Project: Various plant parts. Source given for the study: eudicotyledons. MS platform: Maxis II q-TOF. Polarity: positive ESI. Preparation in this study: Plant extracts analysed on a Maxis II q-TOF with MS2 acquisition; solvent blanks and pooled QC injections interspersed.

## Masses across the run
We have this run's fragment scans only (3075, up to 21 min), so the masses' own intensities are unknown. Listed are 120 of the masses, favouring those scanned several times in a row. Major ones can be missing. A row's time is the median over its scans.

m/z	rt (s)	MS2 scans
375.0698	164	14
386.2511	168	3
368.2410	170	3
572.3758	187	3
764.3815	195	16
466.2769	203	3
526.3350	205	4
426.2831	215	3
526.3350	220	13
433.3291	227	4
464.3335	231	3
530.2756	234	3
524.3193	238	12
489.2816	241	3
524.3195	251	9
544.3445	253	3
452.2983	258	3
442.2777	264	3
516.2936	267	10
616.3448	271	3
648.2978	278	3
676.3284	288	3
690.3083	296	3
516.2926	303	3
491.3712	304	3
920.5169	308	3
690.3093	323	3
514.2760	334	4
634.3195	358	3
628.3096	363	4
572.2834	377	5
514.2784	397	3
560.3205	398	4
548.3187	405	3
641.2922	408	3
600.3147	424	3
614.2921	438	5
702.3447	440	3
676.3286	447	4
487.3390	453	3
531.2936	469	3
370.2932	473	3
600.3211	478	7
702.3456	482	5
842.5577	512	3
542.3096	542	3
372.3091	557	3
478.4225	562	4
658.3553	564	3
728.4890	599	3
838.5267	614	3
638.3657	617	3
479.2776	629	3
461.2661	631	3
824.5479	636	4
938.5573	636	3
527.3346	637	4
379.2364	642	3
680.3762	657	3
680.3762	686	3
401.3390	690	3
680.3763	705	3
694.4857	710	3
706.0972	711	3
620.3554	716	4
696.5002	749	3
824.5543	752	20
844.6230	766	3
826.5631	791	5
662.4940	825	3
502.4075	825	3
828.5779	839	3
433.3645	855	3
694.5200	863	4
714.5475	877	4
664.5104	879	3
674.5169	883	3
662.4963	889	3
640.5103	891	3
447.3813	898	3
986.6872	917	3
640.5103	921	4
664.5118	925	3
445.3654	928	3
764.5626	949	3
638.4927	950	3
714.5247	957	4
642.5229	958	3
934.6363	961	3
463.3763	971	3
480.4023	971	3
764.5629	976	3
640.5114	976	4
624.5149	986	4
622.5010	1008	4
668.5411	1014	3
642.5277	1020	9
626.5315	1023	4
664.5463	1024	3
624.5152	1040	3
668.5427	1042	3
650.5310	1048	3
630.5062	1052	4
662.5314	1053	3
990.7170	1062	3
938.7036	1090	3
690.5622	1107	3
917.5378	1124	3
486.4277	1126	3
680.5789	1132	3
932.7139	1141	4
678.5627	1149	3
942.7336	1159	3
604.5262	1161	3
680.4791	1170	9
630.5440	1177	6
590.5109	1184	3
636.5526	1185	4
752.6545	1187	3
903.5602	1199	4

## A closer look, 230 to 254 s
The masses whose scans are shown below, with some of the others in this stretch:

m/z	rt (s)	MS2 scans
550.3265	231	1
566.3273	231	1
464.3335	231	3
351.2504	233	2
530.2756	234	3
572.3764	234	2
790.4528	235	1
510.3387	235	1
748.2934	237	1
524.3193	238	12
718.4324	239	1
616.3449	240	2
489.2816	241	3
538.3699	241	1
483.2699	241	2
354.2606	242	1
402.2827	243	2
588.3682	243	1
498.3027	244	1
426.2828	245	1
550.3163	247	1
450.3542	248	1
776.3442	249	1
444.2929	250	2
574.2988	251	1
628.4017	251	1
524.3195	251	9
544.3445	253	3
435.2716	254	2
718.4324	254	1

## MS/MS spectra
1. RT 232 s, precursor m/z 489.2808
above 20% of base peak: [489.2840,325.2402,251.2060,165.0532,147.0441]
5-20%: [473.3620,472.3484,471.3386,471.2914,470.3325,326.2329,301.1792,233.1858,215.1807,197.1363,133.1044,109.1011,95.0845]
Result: Tentative composition C28H41O7+.
Peaks:
  95.0845: C7H11+
  109.1011: C8H13+
  147.0441: C9H7O2+
  165.0532: C9H9O3+
  301.1792: C19H25O3+
  489.2840: precursor

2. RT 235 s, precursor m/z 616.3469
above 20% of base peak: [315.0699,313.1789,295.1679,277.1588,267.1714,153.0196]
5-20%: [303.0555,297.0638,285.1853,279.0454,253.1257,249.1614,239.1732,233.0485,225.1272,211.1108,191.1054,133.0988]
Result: Tentative composition C34H50NO9+. A better scan would help confirm this.
Peaks:
  191.1054: C12H15O2+
  211.1108: C15H15O+
  225.1272: C16H17O+
  277.1588: C20H21O+
  285.1853: C19H25O2+
  295.1679: C20H23O2+
  313.1789: C20H25O3+
  315.0699: C13H15O9+

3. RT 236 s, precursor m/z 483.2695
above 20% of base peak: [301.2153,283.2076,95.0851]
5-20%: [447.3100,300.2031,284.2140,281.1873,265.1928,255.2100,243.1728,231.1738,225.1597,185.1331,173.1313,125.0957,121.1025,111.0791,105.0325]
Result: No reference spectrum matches. No confident formula. Fragments with one fitting formula: 173.1313 C13H17+, 95.0851 C7H11+.

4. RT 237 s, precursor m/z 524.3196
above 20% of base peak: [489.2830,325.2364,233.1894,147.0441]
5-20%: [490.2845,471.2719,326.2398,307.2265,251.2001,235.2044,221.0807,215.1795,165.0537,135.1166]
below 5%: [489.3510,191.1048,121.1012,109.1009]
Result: C28H46NO8+; most likely C28H42O8 as [M+NH4]+. No structure assigned.
Peaks:
  147.0441: C9H7O2+
  165.0537: C9H9O3+
  215.1795: C16H23+
  221.0807: C12H13O4+
  233.1894: C16H25O+
  235.2044: C16H27O+
  251.2001: C16H27O2+
  307.2265: C19H31O3+
  325.2364: C19H33O4+
  471.2719: C28H39O6+
  489.2830: C28H41O7+

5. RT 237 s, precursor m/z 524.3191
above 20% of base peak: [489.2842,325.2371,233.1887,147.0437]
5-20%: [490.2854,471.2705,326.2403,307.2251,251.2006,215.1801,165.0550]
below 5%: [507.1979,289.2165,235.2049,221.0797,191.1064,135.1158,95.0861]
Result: C28H46NO8+; most likely C28H42O8 as [M+NH4]+. No structure assigned.
Peaks:
  147.0437: C9H7O2+
  165.0550: C9H9O3+
  191.1064: C12H15O2+
  215.1801: C16H23+
  221.0797: C12H13O4+
  233.1887: C16H25O+
  235.2049: C16H27O+
  251.2006: C16H27O2+
  307.2251: C19H31O3+
  325.2371: C19H33O4+
  471.2705: C28H39O6+
  489.2842: C28H41O7+

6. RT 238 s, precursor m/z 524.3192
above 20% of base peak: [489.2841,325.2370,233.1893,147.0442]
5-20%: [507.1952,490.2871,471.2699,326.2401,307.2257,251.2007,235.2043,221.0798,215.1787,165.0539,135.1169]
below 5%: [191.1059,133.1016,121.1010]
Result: C28H46NO8+; most likely C28H42O8 as [M+NH4]+. No structure assigned.
Peaks:
  147.0442: C9H7O2+
  165.0539: C9H9O3+
  191.1059: C12H15O2+
  215.1787: C16H23+
  221.0798: C12H13O4+
  233.1893: C16H25O+
  235.2043: C16H27O+
  251.2007: C16H27O2+
  307.2257: C19H31O3+
  325.2370: C19H33O4+
  471.2699: C28H39O6+
  489.2841: C28H41O7+

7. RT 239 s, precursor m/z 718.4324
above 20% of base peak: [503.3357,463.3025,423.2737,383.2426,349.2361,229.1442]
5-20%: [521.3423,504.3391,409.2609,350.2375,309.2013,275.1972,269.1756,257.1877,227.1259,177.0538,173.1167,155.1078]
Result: Tentative composition C36H64NO13+.
Peaks:
  173.1167: C9H17O3+
  177.0538: C10H9O3+
  227.1259: C12H19O4+
  229.1442: C15H19NO+•
  257.1877: C18H25O+
  269.1756: C15H25O4+
  349.2361: C21H33O4+
  383.2426: C21H35O6+
  423.2737: C24H39O6+
  463.3025: C27H43O6+

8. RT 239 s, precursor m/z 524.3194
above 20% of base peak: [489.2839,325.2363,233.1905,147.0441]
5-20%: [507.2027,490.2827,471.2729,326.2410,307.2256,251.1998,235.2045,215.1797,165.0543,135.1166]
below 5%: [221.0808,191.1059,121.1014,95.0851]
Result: C28H46NO8+; most likely C28H42O8 as [M+NH4]+. No structure assigned.
Peaks:
  147.0441: C9H7O2+
  165.0543: C9H9O3+
  215.1797: C16H23+
  221.0808: C12H13O4+
  233.1905: C16H25O+
  235.2045: C16H27O+
  251.1998: C16H27O2+
  307.2256: C19H31O3+
  325.2363: C19H33O4+
  471.2729: C28H39O6+
  489.2839: C28H41O7+

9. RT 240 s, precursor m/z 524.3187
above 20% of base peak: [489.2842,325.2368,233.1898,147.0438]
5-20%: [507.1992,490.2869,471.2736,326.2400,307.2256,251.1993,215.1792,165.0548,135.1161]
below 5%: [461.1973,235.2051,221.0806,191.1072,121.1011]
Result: C28H46NO8+; most likely C28H42O8 as [M+NH4]+. No structure assigned.
Peaks:
  147.0438: C9H7O2+
  165.0548: C9H9O3+
  191.1072: C12H15O2+
  215.1792: C16H23+
  221.0806: C12H13O4+
  233.1898: C16H25O+
  235.2051: C16H27O+
  251.1993: C16H27O2+
  307.2256: C19H31O3+
  325.2368: C19H33O4+
  471.2736: C28H39O6+
  489.2842: C28H41O7+

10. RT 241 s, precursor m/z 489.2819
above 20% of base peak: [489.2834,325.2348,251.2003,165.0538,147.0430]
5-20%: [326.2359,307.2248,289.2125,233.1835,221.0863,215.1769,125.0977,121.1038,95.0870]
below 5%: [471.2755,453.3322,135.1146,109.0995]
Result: Appears at about the same time as scan 4, and together they fit one molecule, C28H42O8, as [M+NH4]+ there and [M+H-H2O]+ here. The ion is then C28H41O7+.
Peaks:
  147.0430: C9H7O2+
  165.0538: C9H9O3+
  251.2003: C16H27O2+
  307.2248: C19H31O3+
  325.2348: C19H33O4+
  471.2755: C28H39O6+
  489.2834: precursor

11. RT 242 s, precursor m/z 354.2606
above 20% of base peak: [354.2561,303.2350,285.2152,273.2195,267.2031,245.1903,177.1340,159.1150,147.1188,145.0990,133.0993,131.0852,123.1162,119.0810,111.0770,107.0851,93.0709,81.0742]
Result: Tentative composition C20H36NO4+. Much of the strong signal is not assigned to this ion.

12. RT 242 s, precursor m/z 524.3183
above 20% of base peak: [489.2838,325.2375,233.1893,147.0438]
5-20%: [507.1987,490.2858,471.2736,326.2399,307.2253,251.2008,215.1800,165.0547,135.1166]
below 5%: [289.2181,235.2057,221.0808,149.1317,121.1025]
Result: C28H46NO8+; most likely C28H42O8 as [M+NH4]+. No structure assigned.
Peaks:
  147.0438: C9H7O2+
  165.0547: C9H9O3+
  215.1800: C16H23+
  221.0808: C12H13O4+
  233.1893: C16H25O+
  251.2008: C16H27O2+
  307.2253: C19H31O3+
  325.2375: C19H33O4+
  471.2736: C28H39O6+
  489.2838: C28H41O7+

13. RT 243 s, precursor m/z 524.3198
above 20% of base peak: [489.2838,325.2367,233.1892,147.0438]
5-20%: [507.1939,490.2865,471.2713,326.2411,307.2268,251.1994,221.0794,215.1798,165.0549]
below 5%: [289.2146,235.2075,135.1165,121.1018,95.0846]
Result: C28H46NO8+; most likely C28H42O8 as [M+NH4]+. No structure assigned.
Peaks:
  147.0438: C9H7O2+
  165.0549: C9H9O3+
  215.1798: C16H23+
  221.0794: C12H13O4+
  233.1892: C16H25O+
  251.1994: C16H27O2+
  307.2268: C19H31O3+
  325.2367: C19H33O4+
  471.2713: C28H39O6+
  489.2838: C28H41O7+

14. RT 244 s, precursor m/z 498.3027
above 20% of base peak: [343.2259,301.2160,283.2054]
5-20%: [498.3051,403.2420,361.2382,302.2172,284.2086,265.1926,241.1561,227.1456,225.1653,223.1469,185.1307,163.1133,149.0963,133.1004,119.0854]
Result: C26H44NO8+; most likely C26H40O8 as [M+NH4]+. No structure assigned. Much of the strong signal is not assigned to this ion.

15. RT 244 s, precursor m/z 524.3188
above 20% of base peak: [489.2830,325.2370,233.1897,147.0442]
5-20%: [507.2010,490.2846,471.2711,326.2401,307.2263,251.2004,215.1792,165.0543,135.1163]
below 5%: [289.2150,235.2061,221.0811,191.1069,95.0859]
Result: C28H46NO8+; most likely C28H42O8 as [M+NH4]+. No structure assigned.
Peaks:
  147.0442: C9H7O2+
  165.0543: C9H9O3+
  215.1792: C16H23+
  221.0811: C12H13O4+
  233.1897: C16H25O+
  235.2061: C16H27O+
  251.2004: C16H27O2+
  307.2263: C19H31O3+
  325.2370: C19H33O4+
  471.2711: C28H39O6+
  489.2830: C28H41O7+

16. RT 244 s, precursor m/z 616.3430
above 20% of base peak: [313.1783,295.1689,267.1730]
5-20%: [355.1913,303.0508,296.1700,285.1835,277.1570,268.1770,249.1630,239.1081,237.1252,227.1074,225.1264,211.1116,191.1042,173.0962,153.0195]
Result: C34H50NO9+; most likely C34H46O9 as [M+NH4]+. No structure assigned. Class: Prenol lipids.
Peaks:
  173.0962: C12H13O+
  211.1116: C15H15O+
  225.1264: C16H17O+
  227.1074: C15H15O2+
  249.1630: C19H21+
  267.1730: C19H23O+
  277.1570: C20H21O+
  285.1835: C19H25O2+
  295.1689: C20H23O2+
  303.0508: C15H11O7+
  313.1783: C20H25O3+
  355.1913: C22H27O4+

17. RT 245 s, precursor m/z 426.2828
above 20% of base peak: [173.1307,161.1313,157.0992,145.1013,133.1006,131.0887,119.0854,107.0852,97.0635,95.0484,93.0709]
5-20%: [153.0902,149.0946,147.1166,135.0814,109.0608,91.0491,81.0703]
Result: Composition C23H40NO6+; not identified further.

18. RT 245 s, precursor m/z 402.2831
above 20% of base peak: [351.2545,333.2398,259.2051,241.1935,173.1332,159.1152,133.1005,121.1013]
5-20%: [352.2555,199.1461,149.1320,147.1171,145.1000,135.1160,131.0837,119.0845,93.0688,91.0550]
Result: C21H40NO6+; most likely C21H36O6 as [M+NH4]+. No structure assigned.

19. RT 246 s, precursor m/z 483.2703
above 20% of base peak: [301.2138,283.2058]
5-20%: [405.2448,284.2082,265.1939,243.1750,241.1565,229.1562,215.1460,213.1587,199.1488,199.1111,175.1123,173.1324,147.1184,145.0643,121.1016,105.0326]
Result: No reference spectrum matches. No confident formula. Fragments with one fitting formula: 173.1324 C13H17+.

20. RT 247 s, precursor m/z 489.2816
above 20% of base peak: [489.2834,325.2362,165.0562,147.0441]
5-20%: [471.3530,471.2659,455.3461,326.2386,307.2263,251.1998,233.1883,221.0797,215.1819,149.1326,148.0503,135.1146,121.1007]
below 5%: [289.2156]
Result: Appears at about the same time as scan 4, and the two masses fit one molecule, C28H42O8, as [M+NH4]+ there and [M+H-H2O]+ here. Without that clue: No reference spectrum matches. No confident formula. Fragments with one fitting formula: 149.1326 C11H17+.

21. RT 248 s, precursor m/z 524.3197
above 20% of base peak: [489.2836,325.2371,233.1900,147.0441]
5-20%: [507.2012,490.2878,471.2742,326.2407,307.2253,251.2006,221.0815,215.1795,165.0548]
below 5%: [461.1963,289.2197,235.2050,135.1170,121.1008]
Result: C28H46NO8+; most likely C28H42O8 as [M+NH4]+. No structure assigned.
Peaks:
  147.0441: C9H7O2+
  165.0548: C9H9O3+
  215.1795: C16H23+
  221.0815: C12H13O4+
  233.1900: C16H25O+
  235.2050: C16H27O+
  251.2006: C16H27O2+
  307.2253: C19H31O3+
  325.2371: C19H33O4+
  471.2742: C28H39O6+
  489.2836: C28H41O7+

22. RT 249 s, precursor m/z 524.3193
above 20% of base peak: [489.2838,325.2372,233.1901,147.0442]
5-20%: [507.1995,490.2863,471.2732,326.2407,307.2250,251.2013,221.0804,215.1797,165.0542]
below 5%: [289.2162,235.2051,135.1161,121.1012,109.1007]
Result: C28H46NO8+; most likely C28H42O8 as [M+NH4]+. No structure assigned.
Peaks:
  147.0442: C9H7O2+
  165.0542: C9H9O3+
  215.1797: C16H23+
  221.0804: C12H13O4+
  233.1901: C16H25O+
  235.2051: C16H27O+
  251.2013: C16H27O2+
  307.2250: C19H31O3+
  325.2372: C19H33O4+
  471.2732: C28H39O6+
  489.2838: C28H41O7+

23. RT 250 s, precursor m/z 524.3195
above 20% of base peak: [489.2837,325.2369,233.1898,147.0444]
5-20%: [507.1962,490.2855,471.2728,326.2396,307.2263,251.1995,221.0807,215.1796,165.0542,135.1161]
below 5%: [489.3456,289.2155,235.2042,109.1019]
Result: C28H46NO8+; most likely C28H42O8 as [M+NH4]+. No structure assigned.
Peaks:
  147.0444: C9H7O2+
  165.0542: C9H9O3+
  215.1796: C16H23+
  221.0807: C12H13O4+
  233.1898: C16H25O+
  235.2042: C16H27O+
  251.1995: C16H27O2+
  307.2263: C19H31O3+
  325.2369: C19H33O4+
  471.2728: C28H39O6+
  489.2837: C28H41O7+

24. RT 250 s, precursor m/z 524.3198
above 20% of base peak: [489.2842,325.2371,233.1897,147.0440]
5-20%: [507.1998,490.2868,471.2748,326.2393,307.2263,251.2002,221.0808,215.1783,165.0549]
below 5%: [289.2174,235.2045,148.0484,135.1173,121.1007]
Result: C28H46NO8+; most likely C28H42O8 as [M+NH4]+. No structure assigned.
Peaks:
  147.0440: C9H7O2+
  165.0549: C9H9O3+
  215.1783: C16H23+
  221.0808: C12H13O4+
  233.1897: C16H25O+
  235.2045: C16H27O+
  251.2002: C16H27O2+
  307.2263: C19H31O3+
  325.2371: C19H33O4+
  471.2748: C28H39O6+
  489.2842: C28H41O7+

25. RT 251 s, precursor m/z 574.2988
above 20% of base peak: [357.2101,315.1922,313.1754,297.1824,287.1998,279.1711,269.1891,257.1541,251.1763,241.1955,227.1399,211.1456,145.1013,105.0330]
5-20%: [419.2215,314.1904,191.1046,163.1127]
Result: C31H44NO9+; most likely C31H40O9 as [M+NH4]+. No structure assigned.
Peaks:
  105.0330: C7H5O+
  241.1955: C18H25+
  257.1541: C17H21O2+
  269.1891: C19H25O+
  287.1998: C19H27O2+
  297.1824: C20H25O2+
  314.1904: C23H24N+
  357.2101: C15H33O9+
Ranked candidates for C31H40O9 [M+NH4]+:
  CC(=O)OC1CC(O)C(C)=CC2C(OC(=O)c3ccccc3)C(C)CC2(OC(C)=O)C(=O)C(C)=CC(O)C1(C)C: 22%
  something else: 78%

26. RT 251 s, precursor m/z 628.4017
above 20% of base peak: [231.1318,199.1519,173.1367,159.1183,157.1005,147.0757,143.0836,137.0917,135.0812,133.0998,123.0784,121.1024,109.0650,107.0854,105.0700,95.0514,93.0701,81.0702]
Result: Tentative composition C33H58NO10+.

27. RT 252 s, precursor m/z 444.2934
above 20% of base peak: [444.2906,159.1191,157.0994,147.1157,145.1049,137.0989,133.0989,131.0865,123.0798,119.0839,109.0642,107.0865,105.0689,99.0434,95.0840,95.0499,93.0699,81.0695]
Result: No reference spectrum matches. No confident formula. Fragments with one fitting formula: 105.0689 C8H9+, 95.0499 C6H7O+, 93.0699 C7H9+, 81.0695 C6H9+.

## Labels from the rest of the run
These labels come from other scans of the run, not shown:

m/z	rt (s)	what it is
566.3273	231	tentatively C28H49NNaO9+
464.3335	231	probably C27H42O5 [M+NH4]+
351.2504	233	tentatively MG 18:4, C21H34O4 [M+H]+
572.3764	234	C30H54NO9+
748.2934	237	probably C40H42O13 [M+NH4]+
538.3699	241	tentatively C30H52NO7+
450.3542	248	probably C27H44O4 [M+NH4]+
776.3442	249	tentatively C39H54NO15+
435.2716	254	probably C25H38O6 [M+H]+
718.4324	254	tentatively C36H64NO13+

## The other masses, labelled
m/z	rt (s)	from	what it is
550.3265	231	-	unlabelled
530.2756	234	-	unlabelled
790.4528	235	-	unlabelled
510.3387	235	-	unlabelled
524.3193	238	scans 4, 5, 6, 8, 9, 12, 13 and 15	probably C28H42O8 [M+NH4]+
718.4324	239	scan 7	tentatively C36H64NO13+
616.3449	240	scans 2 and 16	probably C34H46O9 [M+NH4]+
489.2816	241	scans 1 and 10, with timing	probably [M+H-H2O]+ of the molecule that gives 524.3193 (C28H42O8)
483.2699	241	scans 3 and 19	unlabelled
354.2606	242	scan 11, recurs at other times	tentatively C20H36NO4+ (the spectrum may be mixed) (perhaps background, or a peak's tail)
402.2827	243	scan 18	probably C21H36O6 [M+NH4]+
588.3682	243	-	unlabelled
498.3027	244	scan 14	probably C26H40O8 [M+NH4]+ (the spectrum may be mixed)
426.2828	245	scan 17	probably C23H40NO6+
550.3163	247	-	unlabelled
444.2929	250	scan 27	unlabelled
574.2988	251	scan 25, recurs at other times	probably C31H40O9 [M+NH4]+ (perhaps background, or a peak's tail)
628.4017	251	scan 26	tentatively C33H58NO10+
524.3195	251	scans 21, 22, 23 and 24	probably C28H42O8 [M+NH4]+
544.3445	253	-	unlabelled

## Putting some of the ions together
- At 238 s, 2 masses probably come from one molecule, C28H42O8: 524.3193 [M+NH4]+ and 489.2816 [M+H-H2O]+.